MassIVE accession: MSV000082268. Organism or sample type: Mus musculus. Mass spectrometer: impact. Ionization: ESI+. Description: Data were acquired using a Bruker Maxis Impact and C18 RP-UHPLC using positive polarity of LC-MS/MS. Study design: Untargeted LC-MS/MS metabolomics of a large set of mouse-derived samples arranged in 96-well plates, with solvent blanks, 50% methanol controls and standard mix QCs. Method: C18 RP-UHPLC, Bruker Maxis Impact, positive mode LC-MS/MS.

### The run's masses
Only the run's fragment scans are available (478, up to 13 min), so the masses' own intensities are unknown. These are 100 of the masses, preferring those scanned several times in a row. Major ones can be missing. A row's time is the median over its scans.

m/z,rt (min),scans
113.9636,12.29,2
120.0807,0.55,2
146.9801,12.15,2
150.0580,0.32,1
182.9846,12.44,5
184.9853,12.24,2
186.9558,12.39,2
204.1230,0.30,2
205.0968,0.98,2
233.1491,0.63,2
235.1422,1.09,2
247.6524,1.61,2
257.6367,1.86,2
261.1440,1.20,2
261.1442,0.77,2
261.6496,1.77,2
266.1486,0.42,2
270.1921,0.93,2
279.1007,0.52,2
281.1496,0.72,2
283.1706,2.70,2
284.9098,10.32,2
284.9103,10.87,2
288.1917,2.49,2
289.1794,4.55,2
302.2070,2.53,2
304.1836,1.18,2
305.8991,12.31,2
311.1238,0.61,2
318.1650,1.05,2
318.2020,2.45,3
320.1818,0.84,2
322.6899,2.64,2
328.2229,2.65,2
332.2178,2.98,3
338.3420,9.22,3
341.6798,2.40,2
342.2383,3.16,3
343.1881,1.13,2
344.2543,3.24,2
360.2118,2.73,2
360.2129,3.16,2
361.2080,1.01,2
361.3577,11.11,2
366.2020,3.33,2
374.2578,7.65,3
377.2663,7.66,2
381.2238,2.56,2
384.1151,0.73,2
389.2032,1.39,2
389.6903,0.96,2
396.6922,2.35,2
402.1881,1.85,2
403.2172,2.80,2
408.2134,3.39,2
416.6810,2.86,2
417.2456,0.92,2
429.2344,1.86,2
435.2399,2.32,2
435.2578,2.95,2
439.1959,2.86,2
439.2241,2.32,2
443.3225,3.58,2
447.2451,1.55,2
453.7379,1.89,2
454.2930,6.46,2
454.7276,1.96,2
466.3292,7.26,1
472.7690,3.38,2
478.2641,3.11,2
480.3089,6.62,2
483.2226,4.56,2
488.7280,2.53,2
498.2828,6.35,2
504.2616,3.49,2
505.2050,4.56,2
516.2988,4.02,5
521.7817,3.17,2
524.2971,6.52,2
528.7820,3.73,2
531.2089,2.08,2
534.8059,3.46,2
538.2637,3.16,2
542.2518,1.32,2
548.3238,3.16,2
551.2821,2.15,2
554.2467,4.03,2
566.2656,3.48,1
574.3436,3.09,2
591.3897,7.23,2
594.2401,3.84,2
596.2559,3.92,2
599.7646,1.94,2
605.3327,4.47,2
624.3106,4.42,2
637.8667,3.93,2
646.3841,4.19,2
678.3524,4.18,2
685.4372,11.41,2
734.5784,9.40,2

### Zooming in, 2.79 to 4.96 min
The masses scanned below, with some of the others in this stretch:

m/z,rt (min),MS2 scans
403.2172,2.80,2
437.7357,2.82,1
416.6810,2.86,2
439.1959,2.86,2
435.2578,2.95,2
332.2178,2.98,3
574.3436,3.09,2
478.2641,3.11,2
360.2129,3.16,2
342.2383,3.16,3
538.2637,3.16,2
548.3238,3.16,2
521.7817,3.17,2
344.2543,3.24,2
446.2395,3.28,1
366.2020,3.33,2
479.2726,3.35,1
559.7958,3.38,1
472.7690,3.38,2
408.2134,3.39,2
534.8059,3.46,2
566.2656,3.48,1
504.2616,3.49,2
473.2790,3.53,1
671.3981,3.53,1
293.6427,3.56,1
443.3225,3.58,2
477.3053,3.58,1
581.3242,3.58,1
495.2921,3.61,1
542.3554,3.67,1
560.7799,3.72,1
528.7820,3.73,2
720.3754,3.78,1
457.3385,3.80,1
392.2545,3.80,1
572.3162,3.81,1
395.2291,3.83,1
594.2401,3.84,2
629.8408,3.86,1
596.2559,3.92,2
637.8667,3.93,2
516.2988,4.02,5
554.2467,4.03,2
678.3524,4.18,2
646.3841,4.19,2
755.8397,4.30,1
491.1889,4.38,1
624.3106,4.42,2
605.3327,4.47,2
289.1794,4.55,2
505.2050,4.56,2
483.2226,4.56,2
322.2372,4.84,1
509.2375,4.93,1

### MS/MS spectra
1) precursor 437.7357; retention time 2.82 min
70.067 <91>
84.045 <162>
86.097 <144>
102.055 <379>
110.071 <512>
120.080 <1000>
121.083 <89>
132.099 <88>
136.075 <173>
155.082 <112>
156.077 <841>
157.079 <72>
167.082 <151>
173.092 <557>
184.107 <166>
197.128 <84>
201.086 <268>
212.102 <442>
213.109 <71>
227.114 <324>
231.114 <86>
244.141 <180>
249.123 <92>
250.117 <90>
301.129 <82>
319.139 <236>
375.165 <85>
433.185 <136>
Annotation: Fragments with one fitting formula: 173.092 C7H13N2O3+, 110.071 C5H8N3+, 102.055 C4H8NO2+, 86.097 C5H12N+. Often a marker: 110.071 (histidine immonium); isomers are possible.

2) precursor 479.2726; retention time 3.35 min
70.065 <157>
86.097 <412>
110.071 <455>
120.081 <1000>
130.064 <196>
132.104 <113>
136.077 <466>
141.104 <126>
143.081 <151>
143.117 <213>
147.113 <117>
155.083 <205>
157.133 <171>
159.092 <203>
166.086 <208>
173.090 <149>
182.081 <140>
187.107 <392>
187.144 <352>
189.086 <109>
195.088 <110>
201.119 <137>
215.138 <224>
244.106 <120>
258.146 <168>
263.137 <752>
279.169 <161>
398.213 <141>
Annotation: Fragments with one fitting formula: 159.092 C10H11N2+, 147.113 C6H15N2O2+, 143.081 C6H11N2O2+, 130.064 C9H8N+, 86.097 C5H12N+, 70.065 C4H8N+. Often a marker: 159.092 (tryptophan immonium), 130.064 (indole methylene), 86.097 (leucine or isoleucine immonium); isomers are possible.

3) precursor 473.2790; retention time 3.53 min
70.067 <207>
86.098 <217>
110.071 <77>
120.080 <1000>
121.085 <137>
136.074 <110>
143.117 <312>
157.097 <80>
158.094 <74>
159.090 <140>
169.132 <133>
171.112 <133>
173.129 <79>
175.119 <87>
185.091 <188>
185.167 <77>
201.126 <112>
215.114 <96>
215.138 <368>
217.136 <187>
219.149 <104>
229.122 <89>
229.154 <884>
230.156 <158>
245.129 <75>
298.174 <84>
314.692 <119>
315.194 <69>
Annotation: Ion C22H41N4O5S+, likely [M+H]+ of C22H40N4O5S; structure open. A better scan would help confirm this. (p = 0.81).
Assigned peaks: m/z 110.071 C5H8N3+; m/z 136.074 C6H8N4+•; m/z 143.117 C7H15N2O+; m/z 157.097 C7H13N2O2+; m/z 169.132 C9H17N2O+; m/z 171.112 C8H15N2O2+; m/z 173.129 C8H17N2O2+; m/z 175.119 C6H15N4O2+; m/z 185.091 C8H13N2O3+; m/z 201.126 C12H15N3+•; m/z 215.114 C8H15N4O3+; m/z 215.138 C10H19N2O3+; m/z 217.136 C10H21N2OS+; m/z 219.149 C13H19N2O+; m/z 229.122 C15H17O2+; m/z 229.154 C11H21N2O3+; m/z 245.129 C14H17N2O2+; m/z 315.194 C20H27O3+

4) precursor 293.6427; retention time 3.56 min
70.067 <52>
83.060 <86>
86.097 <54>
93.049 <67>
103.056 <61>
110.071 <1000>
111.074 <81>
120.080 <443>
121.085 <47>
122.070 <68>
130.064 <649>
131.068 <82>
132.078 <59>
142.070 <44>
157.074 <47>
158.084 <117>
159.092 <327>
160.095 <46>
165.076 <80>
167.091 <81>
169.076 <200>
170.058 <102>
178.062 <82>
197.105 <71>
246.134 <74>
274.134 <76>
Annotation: Fragments with one fitting formula: 86.097 C5H12N+, 83.060 C4H7N2+.

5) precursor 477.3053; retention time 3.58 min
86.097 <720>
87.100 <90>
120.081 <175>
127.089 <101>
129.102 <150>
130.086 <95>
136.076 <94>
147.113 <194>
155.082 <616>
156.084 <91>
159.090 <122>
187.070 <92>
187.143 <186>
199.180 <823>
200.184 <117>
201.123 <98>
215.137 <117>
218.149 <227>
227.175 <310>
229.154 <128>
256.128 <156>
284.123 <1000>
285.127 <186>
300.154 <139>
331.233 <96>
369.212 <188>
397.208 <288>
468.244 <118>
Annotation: Fragments with one fitting formula: 136.076 C8H10NO+, 130.086 C6H12NO2+, 86.097 C5H12N+. Often a marker: 86.097 (leucine or isoleucine immonium); isomers are possible.

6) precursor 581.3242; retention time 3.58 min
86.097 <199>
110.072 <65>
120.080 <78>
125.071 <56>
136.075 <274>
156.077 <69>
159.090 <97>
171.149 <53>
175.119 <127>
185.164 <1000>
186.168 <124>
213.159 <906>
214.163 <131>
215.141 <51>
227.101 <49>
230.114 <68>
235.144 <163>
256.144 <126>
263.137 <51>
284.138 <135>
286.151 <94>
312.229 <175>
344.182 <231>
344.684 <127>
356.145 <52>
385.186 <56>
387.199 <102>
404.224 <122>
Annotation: Fragments with one fitting formula: 171.149 C9H19N2O+, 156.077 C6H10N3O2+, 125.071 C6H9N2O+, 86.097 C5H12N+. Often a marker: 86.097 (leucine or isoleucine immonium); isomers are possible.

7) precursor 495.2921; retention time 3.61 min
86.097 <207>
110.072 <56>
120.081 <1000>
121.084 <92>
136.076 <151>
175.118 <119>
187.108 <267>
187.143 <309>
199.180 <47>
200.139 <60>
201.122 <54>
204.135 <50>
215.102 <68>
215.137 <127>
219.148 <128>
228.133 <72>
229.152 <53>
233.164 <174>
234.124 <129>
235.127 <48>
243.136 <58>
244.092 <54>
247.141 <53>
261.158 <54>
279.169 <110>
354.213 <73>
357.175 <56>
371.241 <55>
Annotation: Fragments with one fitting formula: 136.076 C8H10NO+, 86.097 C5H12N+. Often a marker: 136.076 (tyrosine immonium), 86.097 (leucine or isoleucine immonium); isomers are possible.

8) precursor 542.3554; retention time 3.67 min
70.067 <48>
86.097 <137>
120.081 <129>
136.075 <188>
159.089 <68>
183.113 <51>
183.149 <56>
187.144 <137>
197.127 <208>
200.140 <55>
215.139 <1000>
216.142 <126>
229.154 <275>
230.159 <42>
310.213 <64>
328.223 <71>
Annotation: Ion C26H48N5O7+, likely [M+H]+ of C26H47N5O7; structure open. (p = 0.88).
Assigned peaks: m/z 136.075 C8H10NO+; m/z 183.113 C9H15N2O2+; m/z 183.149 C10H19N2O+; m/z 187.144 C9H19N2O2+; m/z 197.127 C10H17N2O2+; m/z 200.140 C9H18N3O2+; m/z 215.139 C10H19N2O3+; m/z 229.154 C11H21N2O3+; m/z 328.223 C16H30N3O4+

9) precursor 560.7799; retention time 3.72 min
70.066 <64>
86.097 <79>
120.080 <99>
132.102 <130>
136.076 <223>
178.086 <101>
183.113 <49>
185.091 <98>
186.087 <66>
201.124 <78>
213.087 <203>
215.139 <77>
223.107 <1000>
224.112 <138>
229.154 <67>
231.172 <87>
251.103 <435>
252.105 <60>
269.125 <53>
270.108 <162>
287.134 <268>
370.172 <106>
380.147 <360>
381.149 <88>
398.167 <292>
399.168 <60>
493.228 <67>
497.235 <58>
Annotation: Fragments with one fitting formula: 136.076 C8H10NO+. Often a marker: 136.076 (tyrosine immonium); isomers are possible.

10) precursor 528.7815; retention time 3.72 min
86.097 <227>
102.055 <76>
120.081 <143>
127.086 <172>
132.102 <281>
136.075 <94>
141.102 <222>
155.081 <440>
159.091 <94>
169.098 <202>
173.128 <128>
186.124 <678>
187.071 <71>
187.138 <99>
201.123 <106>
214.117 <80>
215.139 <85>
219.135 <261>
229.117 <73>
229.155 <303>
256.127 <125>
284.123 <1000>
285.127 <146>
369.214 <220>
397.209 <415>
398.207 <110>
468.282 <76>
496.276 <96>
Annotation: Fragments with one fitting formula: 159.091 C10H11N2+, 141.102 C7H13N2O+, 132.102 C6H14NO2+, 102.055 C4H8NO2+, 86.097 C5H12N+. Often a marker: 86.097 (leucine or isoleucine immonium); isomers are possible.

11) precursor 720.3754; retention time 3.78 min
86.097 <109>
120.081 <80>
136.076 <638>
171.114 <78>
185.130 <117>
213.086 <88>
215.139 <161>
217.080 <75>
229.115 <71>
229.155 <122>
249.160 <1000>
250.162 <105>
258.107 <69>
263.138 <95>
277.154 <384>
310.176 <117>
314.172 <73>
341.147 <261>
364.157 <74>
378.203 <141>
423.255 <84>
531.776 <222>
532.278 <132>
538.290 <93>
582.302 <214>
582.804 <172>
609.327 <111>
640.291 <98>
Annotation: Fragments with one fitting formula: 136.076 C8H10NO+, 86.097 C5H12N+. Often a marker: 136.076 (tyrosine immonium); isomers are possible.

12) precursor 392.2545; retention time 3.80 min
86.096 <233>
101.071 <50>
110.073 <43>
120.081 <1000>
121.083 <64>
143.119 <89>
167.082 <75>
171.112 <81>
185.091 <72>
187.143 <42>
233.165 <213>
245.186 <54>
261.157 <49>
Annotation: Tentatively Phe-Leu-Ile, CCC(C)C(NC(=O)C(CC(C)C)NC(=O)C(N)Cc1ccccc1)C(=O)O or a related isomer (C21H33N3O4, [M+H]+). (p = 0.52). Likely class: Polypeptides.
Assigned peaks: m/z 86.096 C5H12N+; m/z 101.071 C4H9N2O+; m/z 167.082 C8H11N2O2+; m/z 171.112 C8H15N2O2+; m/z 233.165 C14H21N2O+; m/z 245.186 C12H25N2O3+

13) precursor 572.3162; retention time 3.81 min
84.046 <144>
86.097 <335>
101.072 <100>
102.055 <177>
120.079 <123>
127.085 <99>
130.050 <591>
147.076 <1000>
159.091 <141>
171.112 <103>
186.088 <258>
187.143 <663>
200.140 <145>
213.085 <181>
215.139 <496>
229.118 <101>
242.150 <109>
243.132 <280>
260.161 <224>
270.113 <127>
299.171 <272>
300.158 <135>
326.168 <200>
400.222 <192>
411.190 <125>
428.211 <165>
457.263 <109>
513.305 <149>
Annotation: Fragments with one fitting formula: 159.091 C10H11N2+, 147.076 C5H11N2O3+, 130.050 C5H8NO3+, 102.055 C4H8NO2+, 101.072 C4H9N2O+, 86.097 C5H12N+. Often a marker: 86.097 (leucine or isoleucine immonium); isomers are possible.

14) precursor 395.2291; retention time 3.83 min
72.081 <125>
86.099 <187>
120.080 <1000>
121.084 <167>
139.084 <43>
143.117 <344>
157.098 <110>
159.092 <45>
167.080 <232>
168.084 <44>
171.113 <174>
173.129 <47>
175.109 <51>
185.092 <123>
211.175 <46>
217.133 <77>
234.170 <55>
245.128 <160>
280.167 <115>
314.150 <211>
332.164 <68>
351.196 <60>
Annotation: Fragments with one fitting formula: 72.081 C4H10N+.

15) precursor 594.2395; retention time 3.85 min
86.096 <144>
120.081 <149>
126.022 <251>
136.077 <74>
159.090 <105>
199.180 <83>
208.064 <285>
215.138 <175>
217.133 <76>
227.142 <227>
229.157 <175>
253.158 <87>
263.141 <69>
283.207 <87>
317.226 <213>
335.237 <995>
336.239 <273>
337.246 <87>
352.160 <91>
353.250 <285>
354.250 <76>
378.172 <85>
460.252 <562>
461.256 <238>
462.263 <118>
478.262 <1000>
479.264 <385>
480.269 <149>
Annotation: Ion C26H44NO10S2+, likely [M+H]+ of C26H43NO10S2; structure open. (p = 0.81). Likely class: Steroids and steroid derivatives.
Assigned peaks: m/z 86.096 C5H12N+; m/z 126.022 C2H8NO3S+; m/z 208.064 C7H14NO4S+; m/z 227.142 C16H19O+; m/z 253.158 C18H21O+; m/z 317.226 C24H29+; m/z 335.237 C24H31O+; m/z 353.250 C21H37O2S+; m/z 354.250 C16H36NO7+; m/z 378.172 C20H28NO4S+; m/z 478.262 C22H40NO10+

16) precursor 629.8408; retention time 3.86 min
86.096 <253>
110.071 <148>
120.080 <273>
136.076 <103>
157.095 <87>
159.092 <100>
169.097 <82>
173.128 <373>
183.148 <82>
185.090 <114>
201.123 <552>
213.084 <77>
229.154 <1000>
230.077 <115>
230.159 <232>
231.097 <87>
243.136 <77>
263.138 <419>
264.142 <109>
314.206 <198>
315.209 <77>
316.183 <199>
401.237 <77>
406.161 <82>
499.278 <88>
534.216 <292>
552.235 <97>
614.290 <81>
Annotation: Fragments with one fitting formula: 159.092 C10H11N2+, 136.076 C8H10NO+, 110.071 C5H8N3+, 86.096 C5H12N+. Often a marker: 86.096 (leucine or isoleucine immonium); isomers are possible.

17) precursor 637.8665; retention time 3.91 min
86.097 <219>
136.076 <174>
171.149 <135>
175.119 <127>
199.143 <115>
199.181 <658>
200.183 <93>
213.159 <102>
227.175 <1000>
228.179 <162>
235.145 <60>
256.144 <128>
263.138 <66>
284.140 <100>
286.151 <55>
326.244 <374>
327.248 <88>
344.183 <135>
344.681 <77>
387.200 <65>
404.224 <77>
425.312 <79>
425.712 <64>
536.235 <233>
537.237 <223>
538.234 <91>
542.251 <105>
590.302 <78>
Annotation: Fragments with one fitting formula: 136.076 C8H10NO+. Often a marker: 136.076 (tyrosine immonium); isomers are possible.

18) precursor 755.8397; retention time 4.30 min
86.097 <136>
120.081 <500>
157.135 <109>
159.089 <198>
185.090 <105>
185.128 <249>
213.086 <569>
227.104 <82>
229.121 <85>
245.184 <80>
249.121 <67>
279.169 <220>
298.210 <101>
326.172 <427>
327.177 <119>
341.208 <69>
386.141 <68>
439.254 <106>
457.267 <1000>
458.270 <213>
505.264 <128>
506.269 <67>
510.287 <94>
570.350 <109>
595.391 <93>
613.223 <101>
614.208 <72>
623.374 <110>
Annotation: Fragments with one fitting formula: 86.097 C5H12N+.

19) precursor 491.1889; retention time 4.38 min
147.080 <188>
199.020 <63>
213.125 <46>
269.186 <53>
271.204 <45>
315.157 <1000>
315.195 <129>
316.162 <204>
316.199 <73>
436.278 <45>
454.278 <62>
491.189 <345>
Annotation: Tentative composition C23H32NaO10+. (p = 0.84).
Assigned peaks: m/z 147.080 C10H11O+; m/z 213.125 C13H18NaO+; m/z 269.186 C17H26NaO+; m/z 315.157 C17H24NaO4+; m/z 315.195 C20H27O3+; m/z 491.189 precursor

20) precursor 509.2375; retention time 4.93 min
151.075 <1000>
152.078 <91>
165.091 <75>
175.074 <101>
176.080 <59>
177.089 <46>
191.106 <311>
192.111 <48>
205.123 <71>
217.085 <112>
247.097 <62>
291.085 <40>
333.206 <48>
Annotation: Tentative composition C26H37O10+. (p = 0.62).
Assigned peaks: m/z 151.075 C9H11O2+; m/z 165.091 C10H13O2+; m/z 175.074 C11H11O2+; m/z 191.106 C12H15O2+; m/z 217.085 C13H13O3+; m/z 247.097 C14H15O4+; m/z 291.085 C15H15O6+; m/z 333.206 C20H29O4+

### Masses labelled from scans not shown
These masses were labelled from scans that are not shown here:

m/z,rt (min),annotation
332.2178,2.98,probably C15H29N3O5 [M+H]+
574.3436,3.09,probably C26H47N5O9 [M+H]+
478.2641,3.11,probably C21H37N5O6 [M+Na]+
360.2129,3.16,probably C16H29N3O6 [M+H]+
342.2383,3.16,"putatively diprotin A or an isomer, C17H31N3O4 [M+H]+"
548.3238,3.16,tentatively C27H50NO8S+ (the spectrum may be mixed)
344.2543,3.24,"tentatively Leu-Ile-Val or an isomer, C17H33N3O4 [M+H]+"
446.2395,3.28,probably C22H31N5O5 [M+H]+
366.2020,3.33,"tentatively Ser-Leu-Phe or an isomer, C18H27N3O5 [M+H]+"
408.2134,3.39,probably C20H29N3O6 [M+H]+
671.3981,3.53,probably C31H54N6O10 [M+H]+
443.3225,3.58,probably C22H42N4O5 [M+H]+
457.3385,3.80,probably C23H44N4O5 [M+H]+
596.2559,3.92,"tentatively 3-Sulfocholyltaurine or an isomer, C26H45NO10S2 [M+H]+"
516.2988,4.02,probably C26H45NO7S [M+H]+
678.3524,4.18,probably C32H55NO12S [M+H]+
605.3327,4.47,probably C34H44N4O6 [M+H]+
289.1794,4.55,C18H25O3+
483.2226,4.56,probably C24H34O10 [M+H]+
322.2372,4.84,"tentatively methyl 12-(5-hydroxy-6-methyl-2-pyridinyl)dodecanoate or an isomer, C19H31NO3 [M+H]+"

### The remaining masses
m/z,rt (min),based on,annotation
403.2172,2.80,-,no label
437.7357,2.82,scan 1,no label
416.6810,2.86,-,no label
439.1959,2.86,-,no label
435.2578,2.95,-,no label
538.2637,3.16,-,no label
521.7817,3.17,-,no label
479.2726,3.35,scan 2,no label
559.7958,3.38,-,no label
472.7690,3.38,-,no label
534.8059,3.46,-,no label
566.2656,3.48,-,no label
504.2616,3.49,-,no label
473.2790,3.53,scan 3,probably C22H40N4O5S [M+H]+
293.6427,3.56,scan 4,no label
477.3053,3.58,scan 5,no label
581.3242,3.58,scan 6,no label
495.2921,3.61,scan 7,no label
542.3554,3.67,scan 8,probably C26H47N5O7 [M+H]+
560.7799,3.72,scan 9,no label
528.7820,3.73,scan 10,no label
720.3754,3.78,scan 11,no label
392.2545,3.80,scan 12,"tentatively Phe-Leu-Ile or an isomer, C21H33N3O4 [M+H]+"
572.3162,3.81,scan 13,no label
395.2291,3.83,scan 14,no label
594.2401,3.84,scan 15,probably C26H43NO10S2 [M+H]+
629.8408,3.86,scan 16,no label
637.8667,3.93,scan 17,no label
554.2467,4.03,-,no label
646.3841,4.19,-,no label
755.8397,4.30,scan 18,no label
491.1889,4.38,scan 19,tentatively C23H32NaO10+
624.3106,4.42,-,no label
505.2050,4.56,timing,probably [M+Na]+ of the molecule that gives 483.2226 (C24H34O10)
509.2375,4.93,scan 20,tentatively C26H37O10+

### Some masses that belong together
- At 4.56 min, 2 masses probably come from one molecule, C24H34O10: 483.2226 [M+H]+ and 505.2050 [M+Na]+.